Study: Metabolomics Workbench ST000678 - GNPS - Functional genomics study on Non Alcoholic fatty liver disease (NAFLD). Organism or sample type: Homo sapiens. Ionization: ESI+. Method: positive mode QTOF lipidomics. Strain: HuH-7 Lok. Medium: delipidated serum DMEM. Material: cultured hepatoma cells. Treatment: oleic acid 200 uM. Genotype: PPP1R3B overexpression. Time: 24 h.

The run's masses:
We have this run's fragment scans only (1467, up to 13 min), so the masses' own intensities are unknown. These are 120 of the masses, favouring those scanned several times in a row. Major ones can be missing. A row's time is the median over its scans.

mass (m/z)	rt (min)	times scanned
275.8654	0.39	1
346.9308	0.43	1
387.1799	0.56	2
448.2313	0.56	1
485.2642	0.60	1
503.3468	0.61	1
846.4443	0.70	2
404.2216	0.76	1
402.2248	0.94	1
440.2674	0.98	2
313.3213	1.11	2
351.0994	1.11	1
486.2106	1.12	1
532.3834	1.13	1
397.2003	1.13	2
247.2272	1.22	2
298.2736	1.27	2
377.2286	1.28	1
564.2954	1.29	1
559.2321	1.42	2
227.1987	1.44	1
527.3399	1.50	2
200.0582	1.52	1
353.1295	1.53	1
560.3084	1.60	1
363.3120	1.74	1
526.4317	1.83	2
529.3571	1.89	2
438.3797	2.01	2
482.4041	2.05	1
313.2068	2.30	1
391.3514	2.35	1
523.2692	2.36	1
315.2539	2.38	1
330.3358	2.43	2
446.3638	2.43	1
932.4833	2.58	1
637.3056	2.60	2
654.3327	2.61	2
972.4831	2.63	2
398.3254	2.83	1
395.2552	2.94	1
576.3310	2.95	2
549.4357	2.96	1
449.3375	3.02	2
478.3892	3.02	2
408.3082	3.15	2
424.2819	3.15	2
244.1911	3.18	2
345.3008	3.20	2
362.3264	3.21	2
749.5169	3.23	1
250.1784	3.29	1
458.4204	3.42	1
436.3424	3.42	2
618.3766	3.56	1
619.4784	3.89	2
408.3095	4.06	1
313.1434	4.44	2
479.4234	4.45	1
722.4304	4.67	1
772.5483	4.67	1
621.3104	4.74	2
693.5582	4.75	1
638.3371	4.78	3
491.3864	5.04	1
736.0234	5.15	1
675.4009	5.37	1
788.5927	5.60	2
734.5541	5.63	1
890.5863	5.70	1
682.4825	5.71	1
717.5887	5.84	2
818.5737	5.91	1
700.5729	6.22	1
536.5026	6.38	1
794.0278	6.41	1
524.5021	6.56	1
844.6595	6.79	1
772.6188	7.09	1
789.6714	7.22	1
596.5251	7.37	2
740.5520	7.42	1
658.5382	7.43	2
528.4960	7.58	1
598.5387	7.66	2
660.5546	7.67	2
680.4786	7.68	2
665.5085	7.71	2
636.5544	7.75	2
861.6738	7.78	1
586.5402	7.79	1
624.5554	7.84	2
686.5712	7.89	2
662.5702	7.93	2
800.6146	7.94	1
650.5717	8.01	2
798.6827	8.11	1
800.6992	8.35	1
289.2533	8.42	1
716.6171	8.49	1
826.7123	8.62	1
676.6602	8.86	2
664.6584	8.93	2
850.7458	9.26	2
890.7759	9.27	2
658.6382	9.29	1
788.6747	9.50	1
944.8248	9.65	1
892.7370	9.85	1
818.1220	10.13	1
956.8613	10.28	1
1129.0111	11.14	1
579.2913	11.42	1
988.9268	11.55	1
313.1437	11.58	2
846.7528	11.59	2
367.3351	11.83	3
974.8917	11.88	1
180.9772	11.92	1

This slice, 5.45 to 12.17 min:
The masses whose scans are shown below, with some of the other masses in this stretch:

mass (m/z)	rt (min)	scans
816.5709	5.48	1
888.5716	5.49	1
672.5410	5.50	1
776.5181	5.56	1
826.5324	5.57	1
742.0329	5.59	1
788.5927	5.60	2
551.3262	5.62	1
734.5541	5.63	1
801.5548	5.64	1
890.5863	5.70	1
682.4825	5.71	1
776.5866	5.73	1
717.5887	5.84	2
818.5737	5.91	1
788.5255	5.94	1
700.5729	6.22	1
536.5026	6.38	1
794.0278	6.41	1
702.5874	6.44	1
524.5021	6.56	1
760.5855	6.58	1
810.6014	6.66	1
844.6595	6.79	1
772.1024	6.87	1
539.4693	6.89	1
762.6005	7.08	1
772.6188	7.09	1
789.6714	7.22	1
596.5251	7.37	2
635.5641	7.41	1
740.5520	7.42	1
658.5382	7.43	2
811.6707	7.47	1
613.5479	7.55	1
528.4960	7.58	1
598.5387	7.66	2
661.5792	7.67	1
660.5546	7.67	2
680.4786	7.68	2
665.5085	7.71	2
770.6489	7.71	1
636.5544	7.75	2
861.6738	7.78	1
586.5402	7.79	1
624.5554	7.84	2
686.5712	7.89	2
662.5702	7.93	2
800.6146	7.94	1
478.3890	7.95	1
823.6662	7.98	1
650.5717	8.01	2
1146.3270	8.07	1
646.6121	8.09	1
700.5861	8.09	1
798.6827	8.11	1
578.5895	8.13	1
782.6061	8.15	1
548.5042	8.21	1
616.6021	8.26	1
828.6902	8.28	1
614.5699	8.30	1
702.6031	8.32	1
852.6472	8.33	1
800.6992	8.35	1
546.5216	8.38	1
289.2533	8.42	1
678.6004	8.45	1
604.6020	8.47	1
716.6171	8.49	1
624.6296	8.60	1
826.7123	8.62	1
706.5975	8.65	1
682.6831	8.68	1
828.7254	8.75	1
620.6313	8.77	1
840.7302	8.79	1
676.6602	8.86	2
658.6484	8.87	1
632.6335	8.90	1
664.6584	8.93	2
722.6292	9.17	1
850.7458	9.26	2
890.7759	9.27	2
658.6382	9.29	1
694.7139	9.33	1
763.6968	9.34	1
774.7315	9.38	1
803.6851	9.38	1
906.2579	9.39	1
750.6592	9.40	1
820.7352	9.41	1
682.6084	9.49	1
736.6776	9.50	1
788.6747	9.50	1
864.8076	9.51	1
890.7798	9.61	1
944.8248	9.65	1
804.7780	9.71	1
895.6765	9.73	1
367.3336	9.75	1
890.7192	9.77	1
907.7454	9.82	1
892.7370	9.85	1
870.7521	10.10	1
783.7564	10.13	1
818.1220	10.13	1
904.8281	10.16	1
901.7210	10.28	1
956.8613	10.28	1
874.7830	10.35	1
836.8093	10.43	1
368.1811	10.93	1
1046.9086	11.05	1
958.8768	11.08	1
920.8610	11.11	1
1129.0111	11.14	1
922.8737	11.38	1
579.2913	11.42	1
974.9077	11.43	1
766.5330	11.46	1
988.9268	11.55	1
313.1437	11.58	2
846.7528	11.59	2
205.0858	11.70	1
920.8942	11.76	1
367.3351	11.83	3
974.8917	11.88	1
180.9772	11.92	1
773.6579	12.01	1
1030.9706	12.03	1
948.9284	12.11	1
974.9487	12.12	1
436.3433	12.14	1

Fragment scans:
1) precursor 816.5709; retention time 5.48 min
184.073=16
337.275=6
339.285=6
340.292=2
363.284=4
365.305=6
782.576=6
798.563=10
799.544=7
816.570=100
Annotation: Assigned product ions: 799.544 C44H80O10P+, 798.563 C44H81NO9P+, 337.275 C21H37O3+, 184.073 C5H15NO4P+. Ion formula probably C44H83NO10P+. (p = 0.78) Likely class: Glycerophospholipids.

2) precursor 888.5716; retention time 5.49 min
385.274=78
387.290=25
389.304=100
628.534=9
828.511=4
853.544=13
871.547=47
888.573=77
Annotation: Assigned product ions: 871.547 C50H80O10P+, 389.304 C25H41O3+. Ion formula probably C50H83NO10P+.

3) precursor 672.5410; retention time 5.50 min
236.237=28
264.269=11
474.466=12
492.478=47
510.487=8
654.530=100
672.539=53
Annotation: Fragment formulas: 654.530 C38H72NO7+, 492.478 C32H62NO2+, 236.237 C16H30N+. Likely the lipid HexCer 32:1;O2 (C38H73NO8, [M+H]+). (p = 0.78)

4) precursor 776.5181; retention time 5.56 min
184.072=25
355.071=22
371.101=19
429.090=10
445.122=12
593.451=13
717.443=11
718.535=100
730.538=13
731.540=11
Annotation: Ion formula probably C42H76NNaO8P+. The call may need more than this one scan.

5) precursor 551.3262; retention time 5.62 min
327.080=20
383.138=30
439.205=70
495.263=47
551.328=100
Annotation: Fragments: 495.263 C30H40O4P+, 439.205 C26H32O4P+, 383.138 C22H24O4P+. [M+H]+ of C34H47O4P; best candidate, uncertain: bis(2,4-ditert-butylphenyl) phenyl phosphate, CC(C)(C)c1ccc(OP(=O)(Oc2ccccc2)Oc2ccc(C(C)(C)C)cc2C(C)(C)C)c(C(C)(C)C)c1. (p = 0.55). Likely class: Organic phosphoric acids and derivatives.
Structure candidates for C34H47O4P [M+H]+, most likely first:
- bis(2,4-ditert-butylphenyl) phenyl phosphate, CC(C)(C)c1ccc(OP(=O)(Oc2ccccc2)Oc2ccc(C(C)(C)C)cc2C(C)(C)C)c(C(C)(C)C)c1: 0.55
- something else: 0.45

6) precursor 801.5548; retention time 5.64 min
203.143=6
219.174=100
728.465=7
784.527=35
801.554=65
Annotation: Peaks explained: 784.527 C48H70N3O6+, 728.465 C44H62N3O6+, 219.174 C15H23O+, 203.143 C14H19O+. [M+NH4]+ of C48H69N3O6; best candidate, uncertain: Irganox 3114, CC(C)(C)c1cc(Cn2c(=O)n(Cc3cc(C(C)(C)C)c(O)c(C(C)(C)C)c3)c(=O)n(Cc3cc(C(C)(C)C)c(O)c(C(C)(C)C)c3)c2=O)cc(C(C)(C)C)c1O. (p = 0.66). Likely class: Benzene and substituted derivatives.
Structure candidates for C48H69N3O6 [M+NH4]+, most likely first:
- Irganox 3114, CC(C)(C)c1cc(Cn2c(=O)n(Cc3cc(C(C)(C)C)c(O)c(C(C)(C)C)c3)c(=O)n(Cc3cc(C(C)(C)C)c(O)c(C(C)(C)C)c3)c2=O)cc(C(C)(C)C)c1O: 0.66
- something else: 0.34

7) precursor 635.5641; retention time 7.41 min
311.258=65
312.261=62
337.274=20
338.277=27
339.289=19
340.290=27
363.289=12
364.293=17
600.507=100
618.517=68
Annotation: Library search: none. Ranked ion formulas (unconfirmed): C40H75O5+ 0.10.

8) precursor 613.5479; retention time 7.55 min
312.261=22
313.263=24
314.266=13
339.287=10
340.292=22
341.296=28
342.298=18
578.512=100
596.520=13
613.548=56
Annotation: Ion formula probably C36H73N2O5+. Another ion of the same compound would help confirm this. (p = 0.75)

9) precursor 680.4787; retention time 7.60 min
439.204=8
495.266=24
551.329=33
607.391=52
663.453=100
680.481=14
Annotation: Peaks explained: 663.453 C42H64O4P+, 607.391 C38H56O4P+. [M+NH4]+ of C42H63O4P; best candidate, uncertain: Tris(2,4-di-tert-butylphenyl)phosphate, CC(C)(C)c1ccc(OP(=O)(Oc2ccc(C(C)(C)C)cc2C(C)(C)C)Oc2ccc(C(C)(C)C)cc2C(C)(C)C)c(C(C)(C)C)c1. (p = 0.59). Likely class: Organic phosphoric acids and derivatives.
Structure candidates for C42H63O4P [M+NH4]+, most likely first:
- Tris(2,4-di-tert-butylphenyl)phosphate, CC(C)(C)c1ccc(OP(=O)(Oc2ccc(C(C)(C)C)cc2C(C)(C)C)Oc2ccc(C(C)(C)C)cc2C(C)(C)C)c(C(C)(C)C)c1: 0.59
- tris(3,5-ditert-butylphenyl) phosphate, CC(C)(C)c1cc(OP(=O)(Oc2cc(C(C)(C)C)cc(C(C)(C)C)c2)Oc2cc(C(C)(C)C)cc(C(C)(C)C)c2)cc(C(C)(C)C)c1: 0.04
- something else: 0.37

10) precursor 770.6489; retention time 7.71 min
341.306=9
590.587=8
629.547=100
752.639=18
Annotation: Fragment formulas: 752.639 C45H86NO7+, 590.587 C39H76NO2+, 341.306 C21H41O3+. The ion is C45H88NO8+.

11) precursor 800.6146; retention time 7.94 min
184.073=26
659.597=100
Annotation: Fragments: 659.597 C43H79O4+, 184.073 C5H15NO4P+. The ion is C45H87NO8P+. (p = 0.98) Likely class: Glycerophospholipids.

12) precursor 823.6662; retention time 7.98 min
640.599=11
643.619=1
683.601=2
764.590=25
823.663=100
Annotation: Ion C46H93N2NaO6P+, likely [M+Na]+ of C46H93N2O6P; structure open. (p = 0.98) Likely class: Sphingolipids.

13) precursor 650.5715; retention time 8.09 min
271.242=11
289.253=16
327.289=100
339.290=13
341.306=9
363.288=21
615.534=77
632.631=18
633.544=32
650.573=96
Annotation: Fragment formulas: 633.544 C40H73O5+, 615.534 C40H71O4+, 327.289 C20H39O3+. [M+NH4]+ of DG 17:0_20:3, C40H72O5 (rule-based lipid annotation).

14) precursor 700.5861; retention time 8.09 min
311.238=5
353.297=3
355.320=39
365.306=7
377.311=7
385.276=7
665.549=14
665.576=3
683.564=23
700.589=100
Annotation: Assigned ions: 683.564 C44H75O5+, 665.549 C44H73O4+, 355.320 C22H43O3+. DG 19:0_22:6, C44H74O5, [M+NH4]+; diacylglycerol by its class-specific fragments. Double-bond positions are not determined.

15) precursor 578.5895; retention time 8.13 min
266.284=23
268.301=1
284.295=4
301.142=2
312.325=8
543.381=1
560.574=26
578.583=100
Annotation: Fragment formulas: 560.574 C38H74NO+, 312.325 C20H42NO+, 266.284 C18H36N+. The ion is C38H76NO2+. (p = 1.00)

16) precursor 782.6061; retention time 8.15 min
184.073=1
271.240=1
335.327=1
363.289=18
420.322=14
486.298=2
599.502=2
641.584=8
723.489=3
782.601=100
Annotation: Fragment formulas: 641.584 C43H77O3+, 599.502 C39H67O4+, 486.298 C25H45NO6P+, 420.322 C22H47NO4P+, 363.289 C23H39O3+, 271.240 C20H31+. The ion is C45H85NO7P+. (p = 0.98) Likely class: Glycerophospholipids.

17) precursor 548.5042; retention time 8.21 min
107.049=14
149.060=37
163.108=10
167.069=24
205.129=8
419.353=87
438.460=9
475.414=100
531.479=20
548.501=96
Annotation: Fragments: 475.414 C31H55O3+, 419.353 C27H47O3+, 167.069 C9H11O3+, 149.060 C9H9O2+. The ion is C35H66NO3+. (p = 1.00) Likely class: Fatty Acyls.

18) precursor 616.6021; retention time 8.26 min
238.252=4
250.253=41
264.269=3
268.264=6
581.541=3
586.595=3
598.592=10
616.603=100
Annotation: Peaks explained: 598.592 C41H76NO+, 250.253 C17H32N+. The ion is C41H78NO2+. (p = 1.00) Likely class: Sphingolipids.

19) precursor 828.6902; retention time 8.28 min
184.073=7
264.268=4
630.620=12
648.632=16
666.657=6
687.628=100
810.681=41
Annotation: Ion formula probably C48H94NO9+. The call may need more than this one scan. (p = 0.61)

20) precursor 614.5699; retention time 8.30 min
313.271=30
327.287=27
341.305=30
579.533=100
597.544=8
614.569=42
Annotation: Assigned ions: 579.533 C37H71O4+, 341.305 C21H41O3+, 313.271 C19H37O3+. diacylglycerol; DG 34:0; C37H72O5; [M+NH4]+.

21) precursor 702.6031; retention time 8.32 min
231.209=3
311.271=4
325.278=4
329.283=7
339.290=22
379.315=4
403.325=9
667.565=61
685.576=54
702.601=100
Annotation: Fragment formulas: 685.576 C44H77O5+, 667.565 C44H75O4+. Ion formula probably C44H80NO5+.

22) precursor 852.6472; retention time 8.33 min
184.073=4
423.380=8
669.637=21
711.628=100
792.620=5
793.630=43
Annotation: Fragment formulas: 711.628 C47H83O4+, 669.637 C42H85O5+, 423.380 C27H51O3+. [M+H]+ of PE 44:4, C49H90NO8P (rule-based lipid annotation).

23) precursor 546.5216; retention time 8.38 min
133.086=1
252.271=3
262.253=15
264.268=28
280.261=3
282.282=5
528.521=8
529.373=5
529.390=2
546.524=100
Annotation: Fragments: 280.261 C18H34NO+, 264.268 C18H34N+, 262.253 C18H32N+. Cer 36:2;O2, C36H69NO3, [M+H-H2O]+; ceramide by its class-specific fragments.

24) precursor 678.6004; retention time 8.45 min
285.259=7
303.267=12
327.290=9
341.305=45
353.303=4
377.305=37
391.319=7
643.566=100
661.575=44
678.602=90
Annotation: Assigned product ions: 661.575 C42H77O5+, 643.566 C42H75O4+, 341.305 C21H41O3+. Fragments are those of a diacylglycerol. Mass fits DG 18:0_21:3, C42H76O5, as [M+NH4]+. Chain lengths come from the fragments; sn-positions and double-bond positions are open.

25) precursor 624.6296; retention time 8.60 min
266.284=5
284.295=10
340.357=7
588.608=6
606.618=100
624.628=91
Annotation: Losses: H2O (water) to 606.618, H4O2 (two waters) to 588.608. Cer 40:0;O2, C40H81NO3, [M+H]+ (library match). Only the total of carbons and double bonds is known. Belongs to ceramide.

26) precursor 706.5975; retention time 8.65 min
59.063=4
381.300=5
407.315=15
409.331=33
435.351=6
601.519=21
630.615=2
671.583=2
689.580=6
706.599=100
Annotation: Ion formula probably C43H80NO6+.

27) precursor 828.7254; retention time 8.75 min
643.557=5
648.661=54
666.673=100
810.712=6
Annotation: Peaks explained: 810.712 C49H96NO7+, 666.673 C43H88NO3+, 648.661 C43H86NO2+. Ion C49H98NO8+, likely [M+H]+ of C49H97NO8; structure open. (p = 0.99) Likely class: Sphingolipids.

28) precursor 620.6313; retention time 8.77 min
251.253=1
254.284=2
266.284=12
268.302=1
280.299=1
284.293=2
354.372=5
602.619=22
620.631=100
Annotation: Peaks explained: 602.619 C41H80NO+, 354.372 C23H48NO+, 284.293 C18H38NO+, 280.299 C19H38N+, 266.284 C18H36N+, 254.284 C17H36N+. The ion is C41H82NO2+. (p = 1.00) Likely class: Sphingolipids.

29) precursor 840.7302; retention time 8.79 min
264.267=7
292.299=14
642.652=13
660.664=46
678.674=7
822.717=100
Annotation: Peaks explained: 822.717 C50H96NO7+, 660.664 C44H86NO2+, 642.652 C44H84NO+, 292.299 C20H38N+. Ion C50H98NO8+, likely [M+H]+ of C50H97NO8; structure open. (p = 0.99) Likely class: Sphingolipids.

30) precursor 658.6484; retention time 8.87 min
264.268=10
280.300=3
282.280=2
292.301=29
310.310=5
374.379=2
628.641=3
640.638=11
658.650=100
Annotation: Peaks explained: 640.638 C44H82NO+, 628.641 C43H82NO+, 310.310 C20H40NO+, 292.301 C20H38N+, 280.300 C19H38N+, 264.268 C18H34N+. The ion is C44H84NO2+. (p = 1.00) Likely class: Sphingolipids.

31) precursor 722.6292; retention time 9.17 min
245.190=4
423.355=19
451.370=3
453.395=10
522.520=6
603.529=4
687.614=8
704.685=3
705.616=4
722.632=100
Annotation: Assigned product ions: 453.395 C28H53O4+, 245.190 C17H25O+. Ion formula probably C44H84NO6+.

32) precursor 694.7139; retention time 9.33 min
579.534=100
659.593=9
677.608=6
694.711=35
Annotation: Reads as inorganic or metal-containing ion. (p = 0.80)

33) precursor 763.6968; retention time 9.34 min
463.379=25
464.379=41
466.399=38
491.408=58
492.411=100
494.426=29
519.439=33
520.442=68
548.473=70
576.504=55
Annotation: Ion formula probably C47H91N2O5+. Another ion of the same compound would help confirm this.

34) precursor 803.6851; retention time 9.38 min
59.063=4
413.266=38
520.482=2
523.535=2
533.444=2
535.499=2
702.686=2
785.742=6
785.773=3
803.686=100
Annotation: The ion is C49H91N2O6+. Another ion of the same compound would help confirm this. (p = 0.93)

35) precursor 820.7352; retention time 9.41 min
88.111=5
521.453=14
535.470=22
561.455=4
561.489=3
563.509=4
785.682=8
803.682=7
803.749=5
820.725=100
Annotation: Peaks explained: 535.470 C34H63O4+, 521.453 C33H61O4+. The ion is C51H98NO6+. (p = 0.94) Likely class: Glycerolipids.

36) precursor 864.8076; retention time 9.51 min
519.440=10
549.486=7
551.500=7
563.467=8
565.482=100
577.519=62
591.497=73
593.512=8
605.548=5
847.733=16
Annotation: Fragment formulas: 605.548 C39H73O4+, 593.512 C37H69O5+, 577.519 C37H69O4+, 565.482 C35H65O5+, 551.500 C35H67O4+, 549.486 C35H65O4+. Ion C54H106NO6+, likely [M+NH4]+ of C54H102O6; structure open. (p = 0.91) Likely class: Glycerolipids.

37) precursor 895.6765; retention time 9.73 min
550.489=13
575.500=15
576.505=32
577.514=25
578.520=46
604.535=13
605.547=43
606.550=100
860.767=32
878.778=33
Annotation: Ion formula probably C57H92NaO6+. (p = 0.89) Likely class: Glycerolipids. Another ion of the same compound would help confirm this.

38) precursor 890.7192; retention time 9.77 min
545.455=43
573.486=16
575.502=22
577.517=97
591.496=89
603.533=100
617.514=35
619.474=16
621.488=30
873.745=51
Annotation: Assigned ions: 621.488 C41H65O4+, 617.514 C39H69O5+, 603.533 C39H71O4+, 591.496 C37H67O5+, 577.517 C37H69O4+, 545.455 C35H61O4+. Level 3: TG 54:9 | C57H92O6 | [M+NH4]+. Only the total of carbons and double bonds is known.

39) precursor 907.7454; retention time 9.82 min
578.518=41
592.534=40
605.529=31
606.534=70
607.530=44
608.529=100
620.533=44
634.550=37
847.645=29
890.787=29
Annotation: Ion formula probably C57H99N2O6+. Another ion of the same compound would help confirm this. (p = 0.76)

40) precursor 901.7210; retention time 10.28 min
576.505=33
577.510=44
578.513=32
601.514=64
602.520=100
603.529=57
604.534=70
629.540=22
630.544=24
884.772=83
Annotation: The ion is C57H98NaO6+. Another ion of the same compound would help confirm this.

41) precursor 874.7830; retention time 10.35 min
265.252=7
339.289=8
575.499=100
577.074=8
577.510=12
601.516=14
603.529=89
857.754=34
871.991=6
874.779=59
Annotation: Assigned product ions: 857.754 C55H101O6+, 575.499 C37H67O4+. Lipid: TG 52:3 (C55H100O6, [M+NH4]+). Sum composition; the individual chains are not resolved.

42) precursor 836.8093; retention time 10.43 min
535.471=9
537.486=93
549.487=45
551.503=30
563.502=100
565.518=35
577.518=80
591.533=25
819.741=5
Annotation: Peaks explained: 565.518 C36H69O4+, 537.486 C34H65O4+. Ion formula probably C53H106NO5+. Some main peaks are unassigned, so the spectrum may be mixed.

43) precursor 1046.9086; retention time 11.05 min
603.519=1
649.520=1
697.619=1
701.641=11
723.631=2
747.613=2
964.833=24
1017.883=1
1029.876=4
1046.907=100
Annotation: Assigned product ions: 964.833 C62H110NO6+, 701.641 C46H85O4+. Ion formula probably C68H120NO6+. (p = 0.89) Likely class: Glycerolipids.

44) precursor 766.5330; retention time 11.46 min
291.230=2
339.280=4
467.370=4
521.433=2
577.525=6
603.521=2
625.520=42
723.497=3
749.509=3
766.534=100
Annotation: Fragments: 749.509 C43H74O8P+, 723.497 C41H72O8P+, 467.370 C28H51O5+, 291.230 C19H31O2+. Likely the lipid PE 38:5 (C43H76NO8P, [M+H]+). (p = 0.75)

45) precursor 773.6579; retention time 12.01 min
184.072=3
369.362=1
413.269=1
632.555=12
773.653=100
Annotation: Ion formula probably C44H90N2O6P+. A better scan would help confirm this.

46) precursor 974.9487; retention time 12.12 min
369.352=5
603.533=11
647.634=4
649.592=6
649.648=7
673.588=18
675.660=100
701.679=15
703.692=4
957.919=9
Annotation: Fragment formulas: 957.919 C63H121O5+, 703.692 C47H91O3+, 701.679 C47H89O3+, 675.660 C45H87O3+, 649.648 C43H85O3+, 369.352 C27H45+. Ion formula probably C63H124NO5+.

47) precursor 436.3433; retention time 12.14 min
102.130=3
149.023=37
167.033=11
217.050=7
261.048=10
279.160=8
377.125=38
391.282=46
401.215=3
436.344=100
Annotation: Ion C26H46NO4+, likely [M+NH4]+ of C26H42O4; structure open. (p = 0.88) Likely class: Benzene and substituted derivatives. A better scan would help confirm this.

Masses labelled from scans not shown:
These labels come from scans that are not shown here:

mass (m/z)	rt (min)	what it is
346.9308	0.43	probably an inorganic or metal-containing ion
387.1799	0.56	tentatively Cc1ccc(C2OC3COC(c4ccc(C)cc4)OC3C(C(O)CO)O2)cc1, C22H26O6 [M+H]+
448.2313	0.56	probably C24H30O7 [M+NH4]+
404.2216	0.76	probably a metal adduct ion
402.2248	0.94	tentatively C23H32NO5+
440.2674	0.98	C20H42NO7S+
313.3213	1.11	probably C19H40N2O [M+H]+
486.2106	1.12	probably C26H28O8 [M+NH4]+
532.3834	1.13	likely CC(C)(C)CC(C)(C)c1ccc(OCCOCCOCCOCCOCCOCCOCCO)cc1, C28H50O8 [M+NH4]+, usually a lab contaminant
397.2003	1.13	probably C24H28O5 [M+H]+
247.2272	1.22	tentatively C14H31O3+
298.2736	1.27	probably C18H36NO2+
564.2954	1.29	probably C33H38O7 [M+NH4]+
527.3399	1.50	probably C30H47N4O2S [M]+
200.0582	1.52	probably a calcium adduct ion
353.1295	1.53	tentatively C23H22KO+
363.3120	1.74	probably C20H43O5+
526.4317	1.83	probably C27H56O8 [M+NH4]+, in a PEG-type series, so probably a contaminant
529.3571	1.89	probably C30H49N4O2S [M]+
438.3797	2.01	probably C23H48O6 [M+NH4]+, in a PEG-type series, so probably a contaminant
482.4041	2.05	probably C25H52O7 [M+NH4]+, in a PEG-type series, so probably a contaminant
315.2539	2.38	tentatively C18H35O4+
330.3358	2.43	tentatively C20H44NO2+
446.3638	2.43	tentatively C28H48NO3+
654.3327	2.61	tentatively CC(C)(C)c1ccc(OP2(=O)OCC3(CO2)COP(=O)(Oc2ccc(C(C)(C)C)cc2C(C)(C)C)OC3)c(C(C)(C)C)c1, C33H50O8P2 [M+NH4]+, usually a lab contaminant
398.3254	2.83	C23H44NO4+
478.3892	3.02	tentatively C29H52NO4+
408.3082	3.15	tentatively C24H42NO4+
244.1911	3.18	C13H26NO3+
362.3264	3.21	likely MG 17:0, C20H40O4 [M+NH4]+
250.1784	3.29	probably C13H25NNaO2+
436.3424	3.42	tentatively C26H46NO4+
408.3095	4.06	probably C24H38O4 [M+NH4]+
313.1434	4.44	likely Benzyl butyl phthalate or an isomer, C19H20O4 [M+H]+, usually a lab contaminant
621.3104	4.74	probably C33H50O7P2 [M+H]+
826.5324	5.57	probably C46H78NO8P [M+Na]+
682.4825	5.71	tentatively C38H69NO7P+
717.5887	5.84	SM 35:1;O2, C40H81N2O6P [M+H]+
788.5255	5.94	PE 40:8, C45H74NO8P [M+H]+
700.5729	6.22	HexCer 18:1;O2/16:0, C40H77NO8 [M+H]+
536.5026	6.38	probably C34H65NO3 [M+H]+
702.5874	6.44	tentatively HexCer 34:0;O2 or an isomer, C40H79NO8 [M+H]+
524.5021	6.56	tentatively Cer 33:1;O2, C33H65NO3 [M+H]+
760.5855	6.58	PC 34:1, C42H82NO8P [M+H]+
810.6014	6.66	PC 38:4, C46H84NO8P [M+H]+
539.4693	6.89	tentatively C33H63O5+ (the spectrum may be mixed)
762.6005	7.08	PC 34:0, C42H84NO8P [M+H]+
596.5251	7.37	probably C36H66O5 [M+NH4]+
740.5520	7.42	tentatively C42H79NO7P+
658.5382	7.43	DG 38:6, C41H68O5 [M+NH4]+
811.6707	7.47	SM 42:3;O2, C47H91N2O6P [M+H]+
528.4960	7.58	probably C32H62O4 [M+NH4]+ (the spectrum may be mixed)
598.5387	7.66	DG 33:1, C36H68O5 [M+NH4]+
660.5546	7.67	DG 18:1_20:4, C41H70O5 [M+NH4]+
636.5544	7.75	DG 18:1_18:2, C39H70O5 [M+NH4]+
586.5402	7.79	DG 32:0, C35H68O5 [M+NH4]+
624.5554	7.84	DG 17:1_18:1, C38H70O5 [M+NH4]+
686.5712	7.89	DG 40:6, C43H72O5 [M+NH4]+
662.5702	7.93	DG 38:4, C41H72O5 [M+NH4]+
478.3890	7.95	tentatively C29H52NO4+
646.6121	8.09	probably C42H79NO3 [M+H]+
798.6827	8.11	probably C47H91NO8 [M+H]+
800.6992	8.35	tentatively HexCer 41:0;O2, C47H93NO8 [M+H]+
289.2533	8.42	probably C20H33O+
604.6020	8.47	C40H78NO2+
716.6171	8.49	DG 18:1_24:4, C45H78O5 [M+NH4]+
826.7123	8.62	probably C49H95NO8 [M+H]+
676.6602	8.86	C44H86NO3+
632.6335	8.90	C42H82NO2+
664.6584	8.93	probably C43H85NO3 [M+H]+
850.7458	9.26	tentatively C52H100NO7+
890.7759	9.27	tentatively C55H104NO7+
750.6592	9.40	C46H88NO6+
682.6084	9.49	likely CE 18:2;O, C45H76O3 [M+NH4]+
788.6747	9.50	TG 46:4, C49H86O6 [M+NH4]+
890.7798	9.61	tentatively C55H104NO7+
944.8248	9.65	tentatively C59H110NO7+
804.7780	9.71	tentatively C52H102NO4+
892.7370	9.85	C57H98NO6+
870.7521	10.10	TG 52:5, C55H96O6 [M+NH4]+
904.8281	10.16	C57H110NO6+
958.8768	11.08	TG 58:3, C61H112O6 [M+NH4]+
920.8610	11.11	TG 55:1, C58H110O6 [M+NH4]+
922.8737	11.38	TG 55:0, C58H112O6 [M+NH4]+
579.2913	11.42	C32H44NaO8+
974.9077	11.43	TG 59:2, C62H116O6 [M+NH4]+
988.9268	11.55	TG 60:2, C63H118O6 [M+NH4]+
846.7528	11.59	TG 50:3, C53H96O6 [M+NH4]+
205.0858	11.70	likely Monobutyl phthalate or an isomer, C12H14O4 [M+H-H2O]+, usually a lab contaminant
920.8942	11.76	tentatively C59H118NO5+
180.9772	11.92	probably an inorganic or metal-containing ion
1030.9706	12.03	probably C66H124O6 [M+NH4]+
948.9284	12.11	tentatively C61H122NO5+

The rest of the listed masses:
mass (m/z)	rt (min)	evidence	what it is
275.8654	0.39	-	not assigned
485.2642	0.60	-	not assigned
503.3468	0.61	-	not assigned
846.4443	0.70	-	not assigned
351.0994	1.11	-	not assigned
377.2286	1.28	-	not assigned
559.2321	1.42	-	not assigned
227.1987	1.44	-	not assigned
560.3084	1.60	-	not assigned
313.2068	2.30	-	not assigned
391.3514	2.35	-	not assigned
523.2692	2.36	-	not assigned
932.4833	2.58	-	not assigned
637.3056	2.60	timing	probably [M+H]+ of the molecule that gives 654.3327 (C33H50O8P2), usually a lab contaminant
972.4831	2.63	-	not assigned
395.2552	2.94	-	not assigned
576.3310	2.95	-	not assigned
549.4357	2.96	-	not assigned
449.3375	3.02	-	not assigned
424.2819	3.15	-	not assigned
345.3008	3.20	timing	probably [M+H]+ of the molecule that gives 362.3264 (likely MG 17:0)
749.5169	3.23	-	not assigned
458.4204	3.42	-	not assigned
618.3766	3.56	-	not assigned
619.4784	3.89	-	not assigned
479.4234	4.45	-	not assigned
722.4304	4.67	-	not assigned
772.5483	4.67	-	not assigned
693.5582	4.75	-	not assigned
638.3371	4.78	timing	probably [M+NH4]+ of the molecule that gives 621.3104 (C33H50O7P2)
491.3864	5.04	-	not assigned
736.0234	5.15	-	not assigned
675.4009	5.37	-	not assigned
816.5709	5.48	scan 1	tentatively C44H83NO10P+
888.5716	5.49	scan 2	tentatively C50H83NO10P+
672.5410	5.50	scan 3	likely HexCer 32:1;O2, C38H73NO8 [M+H]+
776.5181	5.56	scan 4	tentatively C42H76NNaO8P+
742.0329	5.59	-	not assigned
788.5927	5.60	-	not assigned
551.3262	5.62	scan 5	tentatively bis(2,4-ditert-butylphenyl) phenyl phosphate, C34H47O4P [M+H]+, usually a lab contaminant
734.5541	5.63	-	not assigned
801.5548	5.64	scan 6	tentatively Irganox 3114, C48H69N3O6 [M+NH4]+, usually a lab contaminant
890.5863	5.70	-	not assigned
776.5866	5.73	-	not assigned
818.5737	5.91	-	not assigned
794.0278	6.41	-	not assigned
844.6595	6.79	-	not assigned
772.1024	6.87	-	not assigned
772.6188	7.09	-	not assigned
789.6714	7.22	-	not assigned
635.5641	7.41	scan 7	not assigned
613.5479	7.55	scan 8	tentatively C36H73N2O5+
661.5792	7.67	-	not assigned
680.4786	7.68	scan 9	tentatively Tris(2,4-di-tert-butylphenyl)phosphate, C42H63O4P [M+NH4]+, usually a lab contaminant
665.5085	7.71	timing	probably [M+Na]+ of the molecule that gives 660.5546 (DG 18:1_20:4)
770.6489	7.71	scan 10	probably C45H88NO8+
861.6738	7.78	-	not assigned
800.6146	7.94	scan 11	C45H87NO8P+
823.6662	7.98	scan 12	probably C46H93N2O6P [M+Na]+
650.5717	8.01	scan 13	DG 17:0_20:3, C40H72O5 [M+NH4]+
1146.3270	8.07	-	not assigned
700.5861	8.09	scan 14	DG 19:0_22:6, C44H74O5 [M+NH4]+
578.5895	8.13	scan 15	C38H76NO2+
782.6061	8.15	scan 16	C45H85NO7P+
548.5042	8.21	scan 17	C35H66NO3+
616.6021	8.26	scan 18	C41H78NO2+
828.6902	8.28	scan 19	tentatively C48H94NO9+
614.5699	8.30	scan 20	DG 34:0, C37H72O5 [M+NH4]+
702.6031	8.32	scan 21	tentatively C44H80NO5+
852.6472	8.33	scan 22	PE 44:4, C49H90NO8P [M+H]+
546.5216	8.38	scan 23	Cer 36:2;O2, C36H69NO3 [M+H-H2O]+
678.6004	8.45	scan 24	DG 18:0_21:3, C42H76O5 [M+NH4]+
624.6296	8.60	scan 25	putatively Cer 40:0;O2, C40H81NO3 [M+H]+
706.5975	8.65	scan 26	tentatively C43H80NO6+
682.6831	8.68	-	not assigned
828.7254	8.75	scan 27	probably C49H97NO8 [M+H]+
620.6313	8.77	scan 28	C41H82NO2+
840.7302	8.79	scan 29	probably C50H97NO8 [M+H]+
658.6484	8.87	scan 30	C44H84NO2+
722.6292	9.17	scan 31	tentatively C44H84NO6+
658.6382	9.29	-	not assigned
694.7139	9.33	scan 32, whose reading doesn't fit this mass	not assigned
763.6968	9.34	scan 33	tentatively C47H91N2O5+
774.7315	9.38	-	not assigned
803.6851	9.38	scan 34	probably C49H91N2O6+
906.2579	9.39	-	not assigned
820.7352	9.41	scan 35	C51H98NO6+
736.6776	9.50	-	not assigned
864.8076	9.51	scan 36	probably C54H102O6 [M+NH4]+
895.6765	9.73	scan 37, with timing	probably [M+Na]+ of the molecule that gives 890.7192 (TG 54:9)
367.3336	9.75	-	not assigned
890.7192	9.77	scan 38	TG 54:9, C57H92O6 [M+NH4]+
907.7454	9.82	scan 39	tentatively C57H99N2O6+
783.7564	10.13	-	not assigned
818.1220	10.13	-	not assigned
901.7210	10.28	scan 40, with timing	probably C57H98NaO6+, though it may just be [M+2Na-H]+ of the molecule that gives 874.7830 (TG 52:3)
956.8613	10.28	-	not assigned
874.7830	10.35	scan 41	TG 52:3, C55H100O6 [M+NH4]+
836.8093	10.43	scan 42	tentatively C53H106NO5+ (the spectrum may be mixed)
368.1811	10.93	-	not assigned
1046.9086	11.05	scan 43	tentatively C68H120NO6+
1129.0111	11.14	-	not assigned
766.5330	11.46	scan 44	likely PE 38:5, C43H76NO8P [M+H]+
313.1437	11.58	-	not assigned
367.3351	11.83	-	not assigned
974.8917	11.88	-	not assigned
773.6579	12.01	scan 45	tentatively C44H90N2O6P+
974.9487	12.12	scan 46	tentatively C63H124NO5+
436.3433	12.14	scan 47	probably C26H42O4 [M+NH4]+

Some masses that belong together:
- At 2.61 min, 2 masses probably come from one molecule, tentatively CC(C)(C)c1ccc(OP2(=O)OCC3(CO2)COP(=O)(Oc2ccc(C(C)(C)C)cc2C(C)(C)C)OC3)c(C(C)(C)C)c1 (C33H50O8P2), usually a lab contaminant: 654.3327 [M+NH4]+ and 637.3056 [M+H]+.
- At 3.21 min, 2 masses probably come from one molecule, likely MG 17:0 (C20H40O4): 362.3264 [M+NH4]+ and 345.3008 [M+H]+.
- At 4.74 min, 2 masses probably come from one molecule, C33H50O7P2: 621.3104 [M+H]+ and 638.3371 [M+NH4]+.
- At 7.67 min, 2 masses probably come from one molecule, DG 18:1_20:4 (C41H70O5): 660.5546 [M+NH4]+ and 665.5085 [M+Na]+.
- At 9.77 min, 2 masses probably come from one molecule, TG 54:9 (C57H92O6): 890.7192 [M+NH4]+ and 895.6765 [M+Na]+.